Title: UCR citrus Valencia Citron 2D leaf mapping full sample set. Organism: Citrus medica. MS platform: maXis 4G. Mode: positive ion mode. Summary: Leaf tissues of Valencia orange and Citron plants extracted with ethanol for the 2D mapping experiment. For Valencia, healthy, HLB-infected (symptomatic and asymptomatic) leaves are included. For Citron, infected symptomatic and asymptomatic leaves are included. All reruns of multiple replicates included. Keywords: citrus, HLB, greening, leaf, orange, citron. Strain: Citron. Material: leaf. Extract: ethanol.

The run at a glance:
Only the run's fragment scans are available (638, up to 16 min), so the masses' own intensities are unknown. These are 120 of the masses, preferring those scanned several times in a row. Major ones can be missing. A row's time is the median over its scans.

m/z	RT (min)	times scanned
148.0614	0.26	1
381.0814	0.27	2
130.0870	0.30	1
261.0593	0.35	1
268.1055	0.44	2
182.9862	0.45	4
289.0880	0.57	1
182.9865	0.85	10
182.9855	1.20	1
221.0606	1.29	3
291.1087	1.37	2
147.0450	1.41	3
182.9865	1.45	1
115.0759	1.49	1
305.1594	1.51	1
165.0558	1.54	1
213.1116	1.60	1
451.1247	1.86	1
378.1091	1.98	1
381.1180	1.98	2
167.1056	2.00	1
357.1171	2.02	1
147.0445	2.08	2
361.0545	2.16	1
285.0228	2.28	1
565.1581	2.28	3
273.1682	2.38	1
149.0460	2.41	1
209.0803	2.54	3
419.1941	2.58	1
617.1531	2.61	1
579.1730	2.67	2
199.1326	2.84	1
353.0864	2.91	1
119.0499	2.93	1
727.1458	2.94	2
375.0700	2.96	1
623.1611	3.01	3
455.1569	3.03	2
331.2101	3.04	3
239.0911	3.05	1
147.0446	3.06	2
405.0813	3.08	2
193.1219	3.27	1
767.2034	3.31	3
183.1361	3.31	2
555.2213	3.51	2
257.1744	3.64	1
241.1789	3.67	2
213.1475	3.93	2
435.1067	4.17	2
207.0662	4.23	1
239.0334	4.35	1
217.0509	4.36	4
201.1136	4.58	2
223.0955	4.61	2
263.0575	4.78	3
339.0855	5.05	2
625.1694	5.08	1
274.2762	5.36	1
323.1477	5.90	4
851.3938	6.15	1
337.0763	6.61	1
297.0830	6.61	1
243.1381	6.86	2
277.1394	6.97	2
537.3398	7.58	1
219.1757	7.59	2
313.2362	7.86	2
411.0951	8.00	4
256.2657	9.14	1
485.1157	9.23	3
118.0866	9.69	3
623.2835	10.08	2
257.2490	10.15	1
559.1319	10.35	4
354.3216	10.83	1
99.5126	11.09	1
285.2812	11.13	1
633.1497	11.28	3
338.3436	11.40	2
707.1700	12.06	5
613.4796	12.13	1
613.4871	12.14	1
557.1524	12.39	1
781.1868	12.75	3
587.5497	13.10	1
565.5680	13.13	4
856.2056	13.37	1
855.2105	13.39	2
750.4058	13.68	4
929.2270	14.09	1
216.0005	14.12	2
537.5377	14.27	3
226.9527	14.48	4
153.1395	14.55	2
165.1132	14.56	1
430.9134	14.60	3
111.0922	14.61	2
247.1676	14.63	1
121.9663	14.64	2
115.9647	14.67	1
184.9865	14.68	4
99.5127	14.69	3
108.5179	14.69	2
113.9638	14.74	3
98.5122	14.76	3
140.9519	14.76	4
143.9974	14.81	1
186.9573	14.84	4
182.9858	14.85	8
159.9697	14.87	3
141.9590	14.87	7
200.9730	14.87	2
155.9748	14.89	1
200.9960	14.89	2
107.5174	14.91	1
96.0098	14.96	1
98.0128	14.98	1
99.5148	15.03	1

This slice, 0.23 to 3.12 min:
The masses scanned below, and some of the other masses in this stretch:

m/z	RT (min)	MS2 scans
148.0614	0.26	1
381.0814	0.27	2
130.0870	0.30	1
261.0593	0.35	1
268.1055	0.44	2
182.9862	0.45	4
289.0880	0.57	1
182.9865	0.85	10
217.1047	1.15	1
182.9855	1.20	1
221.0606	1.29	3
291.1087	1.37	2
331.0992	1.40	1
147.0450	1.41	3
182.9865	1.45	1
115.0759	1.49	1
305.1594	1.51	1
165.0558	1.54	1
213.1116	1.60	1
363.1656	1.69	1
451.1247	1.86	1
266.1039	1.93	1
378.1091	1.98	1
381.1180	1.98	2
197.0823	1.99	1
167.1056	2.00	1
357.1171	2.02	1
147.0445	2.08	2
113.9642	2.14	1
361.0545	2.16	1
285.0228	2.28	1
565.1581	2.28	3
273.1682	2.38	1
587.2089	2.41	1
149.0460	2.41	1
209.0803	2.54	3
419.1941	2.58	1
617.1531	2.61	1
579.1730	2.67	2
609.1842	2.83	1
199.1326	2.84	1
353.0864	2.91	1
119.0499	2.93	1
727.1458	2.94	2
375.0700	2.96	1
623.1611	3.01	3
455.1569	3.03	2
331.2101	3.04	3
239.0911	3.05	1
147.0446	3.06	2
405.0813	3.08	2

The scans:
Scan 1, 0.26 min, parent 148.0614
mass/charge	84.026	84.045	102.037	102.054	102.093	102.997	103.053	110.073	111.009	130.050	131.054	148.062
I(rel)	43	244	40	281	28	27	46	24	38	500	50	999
Neutral losses: H2O to 130.050, CH2O2 + H2O to 84.045. Formula: undetermined. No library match.

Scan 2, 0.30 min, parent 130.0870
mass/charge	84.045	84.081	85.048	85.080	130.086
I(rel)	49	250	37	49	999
Tentatively Pipecolic acid, O=C(O)C1CCCCN1 (C6H11NO2, [M+H]+). Class: Carboxylic acids and derivatives.
Peaks:
  m/z 130.086 C6H12NO2+ (precursor)
  m/z 84.081 C5H10N+
  m/z 84.045 C4H6NO+
Chance of each structure for C6H11NO2 [M+H]+:
  68% Pipecolic acid, O=C(O)C1CCCCN1
  32% none of these

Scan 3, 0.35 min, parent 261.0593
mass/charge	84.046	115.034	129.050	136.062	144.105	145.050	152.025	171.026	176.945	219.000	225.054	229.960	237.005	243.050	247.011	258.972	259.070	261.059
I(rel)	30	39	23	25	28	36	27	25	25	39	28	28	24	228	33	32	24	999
Tentative composition C8H14NaO8+. This scan alone may not settle the call.

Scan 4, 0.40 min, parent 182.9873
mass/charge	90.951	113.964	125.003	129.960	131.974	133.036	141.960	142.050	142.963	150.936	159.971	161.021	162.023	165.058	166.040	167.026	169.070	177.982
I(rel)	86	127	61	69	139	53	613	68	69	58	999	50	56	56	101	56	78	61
Likely inorganic or metal-containing ion.

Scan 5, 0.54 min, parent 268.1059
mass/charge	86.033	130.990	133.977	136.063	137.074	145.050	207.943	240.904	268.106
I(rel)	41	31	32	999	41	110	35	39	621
C10H14N5O4+; most likely C10H13N5O4 as [M+H]+. No structure assigned. Class: Purine nucleosides. This scan alone may not settle the call.
Chance of each structure for C10H13N5O4 [M+H]+:
  10% Adenosine, Nc1ncnc2c1ncn2C1OC(CO)C(O)C1O
  90% none of these

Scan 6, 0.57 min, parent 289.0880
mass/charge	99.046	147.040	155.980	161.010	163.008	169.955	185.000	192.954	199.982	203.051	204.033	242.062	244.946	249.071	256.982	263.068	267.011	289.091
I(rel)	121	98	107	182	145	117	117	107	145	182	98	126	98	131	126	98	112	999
Tentative composition C10H18NaO8+. This scan alone may not settle the call.

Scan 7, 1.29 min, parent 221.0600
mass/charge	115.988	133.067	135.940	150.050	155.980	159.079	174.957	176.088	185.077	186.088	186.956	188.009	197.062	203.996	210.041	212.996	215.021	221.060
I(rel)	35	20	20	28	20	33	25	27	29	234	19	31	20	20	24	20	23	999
C10H10ClN4+; most likely C10H9ClN4 as [M+H]+. No structure assigned. This scan alone may not settle the call.
Chance of each structure for C10H9ClN4 [M+H]+:
  26% 4-N-(6-chloropyridazin-3-yl)benzene-1,4-diamine, Nc1ccc(Nc2ccc(Cl)nn2)cc1
  4% 4-N-(5-chloropyrimidin-2-yl)benzene-1,4-diamine, Nc1ccc(Nc2ncc(Cl)cn2)cc1
  3% Nc1ccc(Nc2nccc(Cl)n2)cc1 (in silico)
  67% none of these

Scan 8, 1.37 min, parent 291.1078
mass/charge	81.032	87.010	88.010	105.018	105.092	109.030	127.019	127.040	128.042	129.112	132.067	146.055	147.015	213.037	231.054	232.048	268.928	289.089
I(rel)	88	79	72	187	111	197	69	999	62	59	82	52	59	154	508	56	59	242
Tentative composition C12H19O8+. This scan alone may not settle the call.

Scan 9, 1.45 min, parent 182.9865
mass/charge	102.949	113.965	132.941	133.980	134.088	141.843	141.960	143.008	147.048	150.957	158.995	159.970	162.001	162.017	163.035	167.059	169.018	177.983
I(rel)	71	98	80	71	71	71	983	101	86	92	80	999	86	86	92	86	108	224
Tentative composition C9H4NaOS+. This scan alone may not settle the call. Much of the strong signal is not assigned to this ion.

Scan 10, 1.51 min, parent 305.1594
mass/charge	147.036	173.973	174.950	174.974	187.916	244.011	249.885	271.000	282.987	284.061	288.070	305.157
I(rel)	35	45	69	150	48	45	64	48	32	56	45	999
Tentative composition C12H26NaO7+. This ion alone may not settle the call.

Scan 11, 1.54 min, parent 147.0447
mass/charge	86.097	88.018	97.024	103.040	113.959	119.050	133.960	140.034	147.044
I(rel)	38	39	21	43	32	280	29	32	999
Neutral losses: CO to 119.050. Formula: undetermined. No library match.

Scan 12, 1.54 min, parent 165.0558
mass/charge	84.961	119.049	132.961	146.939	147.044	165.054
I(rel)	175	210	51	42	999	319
Tentative composition C9H9O3+.
Peaks:
  m/z 165.054 C9H9O3+ (precursor)
  m/z 147.044 C9H7O2+
  m/z 119.049 C8H7O+

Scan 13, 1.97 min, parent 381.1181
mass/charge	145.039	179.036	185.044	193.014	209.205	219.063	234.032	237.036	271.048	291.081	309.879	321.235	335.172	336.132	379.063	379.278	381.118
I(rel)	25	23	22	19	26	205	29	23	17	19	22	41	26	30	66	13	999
Tentative composition C16H22NaO9+. This scan alone may not settle the call.

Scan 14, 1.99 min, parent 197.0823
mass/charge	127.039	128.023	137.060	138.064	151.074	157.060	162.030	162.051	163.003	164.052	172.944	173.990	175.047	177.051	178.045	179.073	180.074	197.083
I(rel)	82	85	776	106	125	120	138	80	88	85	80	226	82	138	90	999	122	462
Tentative composition C10H13O4+.

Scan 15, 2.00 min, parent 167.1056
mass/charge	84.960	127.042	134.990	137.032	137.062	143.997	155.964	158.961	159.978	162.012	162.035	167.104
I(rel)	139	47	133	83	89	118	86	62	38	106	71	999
Tentative composition C8H16NaO2+. This scan alone may not settle the call.

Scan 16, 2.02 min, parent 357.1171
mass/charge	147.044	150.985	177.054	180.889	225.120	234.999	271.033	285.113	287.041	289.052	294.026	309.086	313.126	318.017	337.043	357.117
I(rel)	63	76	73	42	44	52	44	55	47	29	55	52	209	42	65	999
Neutral losses: CO2 to 313.126, C5H8 to 289.052, C6H12O6 to 177.054. Formula: undetermined. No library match.

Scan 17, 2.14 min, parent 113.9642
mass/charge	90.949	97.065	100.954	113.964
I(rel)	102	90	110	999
Likely inorganic or metal-containing ion. This scan alone may not settle the call.

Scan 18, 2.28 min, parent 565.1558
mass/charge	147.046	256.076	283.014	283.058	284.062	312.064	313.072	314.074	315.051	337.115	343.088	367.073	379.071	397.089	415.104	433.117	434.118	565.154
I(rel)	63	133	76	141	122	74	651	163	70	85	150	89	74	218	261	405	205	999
Tentatively Isovitexin 2''-O-arabinoside, O=c1cc(-c2ccc(O)cc2)oc2cc(O)c(C3OC(CO)C(O)C(O)C3OC3OCC(O)C(O)C3O)c(O)c12 or a related isomer (C26H28O14, [M+H]+).
Peaks:
  m/z 565.154 C26H29O14+ (precursor)
  m/z 397.089 C21H17O8+
  m/z 343.088 C11H19O12+
  m/z 315.051 C16H11O7+
  m/z 313.072 C17H13O6+
  m/z 283.058 C16H11O5+

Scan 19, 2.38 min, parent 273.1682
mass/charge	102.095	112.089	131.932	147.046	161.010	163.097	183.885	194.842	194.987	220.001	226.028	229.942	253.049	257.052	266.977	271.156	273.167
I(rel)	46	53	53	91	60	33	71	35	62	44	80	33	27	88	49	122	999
Tentative composition C12H26NaO5+. This ion alone may not settle the call.

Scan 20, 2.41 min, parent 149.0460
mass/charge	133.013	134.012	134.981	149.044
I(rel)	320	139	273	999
Tentative composition C6H13S2+. This scan alone may not settle the call.

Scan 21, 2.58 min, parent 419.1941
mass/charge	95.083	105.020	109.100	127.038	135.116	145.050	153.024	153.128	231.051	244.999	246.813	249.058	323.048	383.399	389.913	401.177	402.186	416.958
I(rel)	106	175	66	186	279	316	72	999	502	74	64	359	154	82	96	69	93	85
C19H31O10+; most likely C19H30O10 as [M+H]+. No structure assigned.
Peaks:
  m/z 401.177 C19H29O9+
  m/z 249.058 C9H13O8+
  m/z 153.128 C10H17O+
  m/z 145.050 C6H9O4+
  m/z 135.116 C10H15+
  m/z 127.038 C6H7O3+
  m/z 109.100 C8H13+
Chance of each structure for C19H30O10 [M+H]+:
  27% CC(C)C1=CC(OC2OC(COC(=O)CC(=O)O)C(O)C(O)C2O)C(C)(O)CC1
  5% CC(C)C1=C(OC2OC(COC(=O)CC(=O)O)C(O)C(O)C2O)CC(C)(O)CC1
  68% none of these

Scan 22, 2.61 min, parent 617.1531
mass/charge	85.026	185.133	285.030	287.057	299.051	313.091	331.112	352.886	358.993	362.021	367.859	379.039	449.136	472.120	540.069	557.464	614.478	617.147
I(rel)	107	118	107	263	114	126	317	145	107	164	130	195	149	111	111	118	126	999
Tentatively kaempferol-3-O-rutinoside, CC1OC(OCC2OC(Oc3c(-c4ccc(O)cc4)oc4cc(O)cc(O)c4c3=O)C(O)C(O)C2O)C(O)C(O)C1O or a related isomer (C27H30O15, [M+Na]+). This scan alone may not settle the call.
Peaks:
  m/z 379.039 C18H12NaO8+
  m/z 299.051 C14H12NaO6+
  m/z 185.133 C14H17+
  m/z 85.026 C2H6NaO2+
Chance of each structure for C27H30O15 [M+Na]+:
  26% kaempferol-3-O-rutinoside, CC1OC(OCC2OC(Oc3c(-c4ccc(O)cc4)oc4cc(O)cc(O)c4c3=O)C(O)C(O)C2O)C(O)C(O)C1O
  4% CC1OC(OC2C(CO)OC(Oc3cc(O)c4c(=O)c(-c5ccc(O)c(O)c5)coc4c3)C(O)C2O)C(O)C(O)C1O
  3% CC1OC(OC2C(Oc3c(-c4ccc(O)c(O)c4)oc4cccc(O)c4c3=O)OC(CO)C(O)C2O)C(O)C(O)C1O
  3% Veronicastroside, CC1OC(OC2C(Oc3cc(O)c4c(=O)cc(-c5ccc(O)c(O)c5)oc4c3)OC(CO)C(O)C2O)C(O)C(O)C1O
  64% none of these

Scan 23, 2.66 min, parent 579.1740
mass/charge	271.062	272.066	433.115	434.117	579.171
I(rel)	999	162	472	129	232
The ion is C27H31O14+. This scan alone may not settle the call.

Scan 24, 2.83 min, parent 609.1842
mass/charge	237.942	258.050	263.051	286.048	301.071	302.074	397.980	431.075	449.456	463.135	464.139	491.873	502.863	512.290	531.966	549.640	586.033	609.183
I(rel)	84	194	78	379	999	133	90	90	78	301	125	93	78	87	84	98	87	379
Tentatively Diosmin, COc1ccc(-c2cc(=O)c3c(O)cc(OC4OC(COC5OC(C)C(O)C(O)C5O)C(O)C(O)C4O)cc3o2)cc1O or a related isomer (C28H32O15, [M+H]+). Class: Flavonoids.
Peaks:
  m/z 609.183 C28H33O15+ (precursor)
  m/z 463.135 C26H23O8+
  m/z 301.071 C16H13O6+
Chance of each structure for C28H32O15 [M+H]+:
  7% Diosmin, COc1ccc(-c2cc(=O)c3c(O)cc(OC4OC(COC5OC(C)C(O)C(O)C5O)C(O)C(O)C4O)cc3o2)cc1O
  6% COc1ccc(-c2cc(=O)c3c(O)c(OC4OC(CO)C(O)C(OC5OC(C)C(O)C(O)C5O)C4O)c(O)cc3o2)cc1
  6% COc1ccc(-c2oc3cc(OC4OC(CO)C(O)C(O)C4OC4OC(C)C(O)C(O)C4O)cc(O)c3c(=O)c2O)cc1
  3% COc1ccc(-c2oc3cc(O)cc(O)c3c(=O)c2OC2OC(C)C(O)C(O)C2OC2OC(CO)C(O)C(O)C2O)cc1
  78% none of these

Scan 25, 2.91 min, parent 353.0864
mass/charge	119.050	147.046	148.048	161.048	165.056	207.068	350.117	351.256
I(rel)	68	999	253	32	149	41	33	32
The ion is C16H17O9+. This ion alone may not settle the call.

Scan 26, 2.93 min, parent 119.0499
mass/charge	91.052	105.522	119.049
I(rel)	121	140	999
The ion is C8H7O+. This scan alone may not settle the call.

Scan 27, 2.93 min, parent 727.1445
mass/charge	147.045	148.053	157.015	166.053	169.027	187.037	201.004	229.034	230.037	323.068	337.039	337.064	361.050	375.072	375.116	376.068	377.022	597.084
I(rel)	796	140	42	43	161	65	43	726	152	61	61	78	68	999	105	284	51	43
Tentative composition C32H32NaO18+.
Peaks:
  m/z 229.034 C9H9O7+
  m/z 201.004 C7H5O7+
  m/z 187.037 C9H8NaO3+
  m/z 147.045 C9H7O2+
Chance of each structure for C16H16O9 [2M+Na]+:
  18% COC(=O)CC(C(=O)O)C(OC(=O)C=Cc1ccc(O)cc1)C(=O)O
  7% COC(=O)C(CC(=O)O)C(OC(=O)C=Cc1ccc(O)cc1)C(=O)O (in silico)
  75% none of these

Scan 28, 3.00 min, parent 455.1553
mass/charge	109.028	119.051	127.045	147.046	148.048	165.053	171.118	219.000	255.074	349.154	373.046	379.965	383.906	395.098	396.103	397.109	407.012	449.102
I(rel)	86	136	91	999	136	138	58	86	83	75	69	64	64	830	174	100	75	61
Tentative composition C21H27O11+. This scan alone may not settle the call. Much of the strong signal is not assigned to this ion.

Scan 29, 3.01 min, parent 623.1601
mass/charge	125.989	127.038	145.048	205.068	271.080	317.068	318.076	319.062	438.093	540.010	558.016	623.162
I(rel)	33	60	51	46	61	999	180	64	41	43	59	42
Tentatively COc1cc(-c2oc3cc(O)cc(O)c3c(=O)c2OC2OC(COC(=O)CC(C)(O)CC(=O)O)C(O)C(O)C2O)ccc1O or a related isomer (C28H30O16, [M+H]+).
Peaks:
  m/z 623.162 C28H31O16+ (precursor)
  m/z 319.062 C19H11O5+
  m/z 317.068 C9H17O12+
  m/z 271.080 C12H15O7+
  m/z 145.048 C6H9O4+
  m/z 127.038 C6H7O3+
Chance of each structure for C28H30O16 [M+H]+:
  15% COc1cc(-c2oc3cc(O)cc(O)c3c(=O)c2OC2OC(COC(=O)CC(C)(O)CC(=O)O)C(O)C(O)C2O)ccc1O
  15% COc1cc(O)c2c(=O)c(OC3OC(COC(=O)CC(C)(O)CC(=O)O)C(O)C(O)C3O)c(-c3ccc(O)c(O)c3)oc2c1
  70% none of these

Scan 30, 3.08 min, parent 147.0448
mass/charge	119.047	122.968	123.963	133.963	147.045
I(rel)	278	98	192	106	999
Tentative composition C9H7O2+. This scan alone may not settle the call.

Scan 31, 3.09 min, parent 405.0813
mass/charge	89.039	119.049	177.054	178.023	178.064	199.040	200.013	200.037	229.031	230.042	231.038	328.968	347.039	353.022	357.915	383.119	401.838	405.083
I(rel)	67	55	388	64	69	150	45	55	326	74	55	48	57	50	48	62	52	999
Tentative formulas, best first: C13H18N4O9P+, score 0.10. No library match.

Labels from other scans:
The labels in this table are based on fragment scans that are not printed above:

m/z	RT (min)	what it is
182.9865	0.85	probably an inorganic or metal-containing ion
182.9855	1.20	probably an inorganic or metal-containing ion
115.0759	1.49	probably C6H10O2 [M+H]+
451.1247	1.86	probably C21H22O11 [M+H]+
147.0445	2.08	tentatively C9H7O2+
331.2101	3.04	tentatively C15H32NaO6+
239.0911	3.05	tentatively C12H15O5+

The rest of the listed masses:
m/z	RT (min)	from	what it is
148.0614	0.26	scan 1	unknown
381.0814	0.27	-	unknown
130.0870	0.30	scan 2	tentatively Pipecolic acid, C6H11NO2 [M+H]+
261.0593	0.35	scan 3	tentatively C8H14NaO8+
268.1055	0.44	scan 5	probably C10H13N5O4 [M+H]+
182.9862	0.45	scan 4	probably an inorganic or metal-containing ion
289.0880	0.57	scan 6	tentatively C10H18NaO8+
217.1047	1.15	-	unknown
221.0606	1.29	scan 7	probably C10H9ClN4 [M+H]+
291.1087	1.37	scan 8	tentatively C12H19O8+
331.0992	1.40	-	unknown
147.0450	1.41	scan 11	unknown
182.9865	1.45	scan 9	tentatively C9H4NaOS+ (the spectrum may be mixed)
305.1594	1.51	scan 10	tentatively C12H26NaO7+
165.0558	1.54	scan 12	tentatively C9H9O3+
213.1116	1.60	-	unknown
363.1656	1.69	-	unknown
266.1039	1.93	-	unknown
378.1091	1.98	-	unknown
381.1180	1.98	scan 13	tentatively C16H22NaO9+
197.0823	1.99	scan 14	tentatively C10H13O4+
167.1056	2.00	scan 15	tentatively C8H16NaO2+
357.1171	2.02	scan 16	unknown
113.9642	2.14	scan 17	probably an inorganic or metal-containing ion
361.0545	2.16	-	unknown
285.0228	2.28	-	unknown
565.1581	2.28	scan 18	tentatively Isovitexin 2''-O-arabinoside or an isomer, C26H28O14 [M+H]+
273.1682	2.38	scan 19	tentatively C12H26NaO5+
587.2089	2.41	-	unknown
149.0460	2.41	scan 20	tentatively C6H13S2+
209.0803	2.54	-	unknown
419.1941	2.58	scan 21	probably C19H30O10 [M+H]+
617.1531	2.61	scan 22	tentatively kaempferol-3-O-rutinoside or an isomer, C27H30O15 [M+Na]+
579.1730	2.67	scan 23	probably C27H31O14+
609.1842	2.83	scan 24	tentatively Diosmin or an isomer, C28H32O15 [M+H]+
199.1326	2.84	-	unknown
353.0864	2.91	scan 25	probably C16H17O9+
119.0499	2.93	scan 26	probably C8H7O+
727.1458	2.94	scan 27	tentatively C32H32NaO18+
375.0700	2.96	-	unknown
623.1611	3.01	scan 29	tentatively COc1cc(-c2oc3cc(O)cc(O)c3c(=O)c2OC2OC(COC(=O)CC(C)(O)CC(=O)O)C(O)C(O)C2O)ccc1O or an isomer, C28H30O16 [M+H]+
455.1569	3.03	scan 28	tentatively C21H27O11+ (the spectrum may be mixed)
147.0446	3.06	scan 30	tentatively C9H7O2+
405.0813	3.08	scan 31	unknown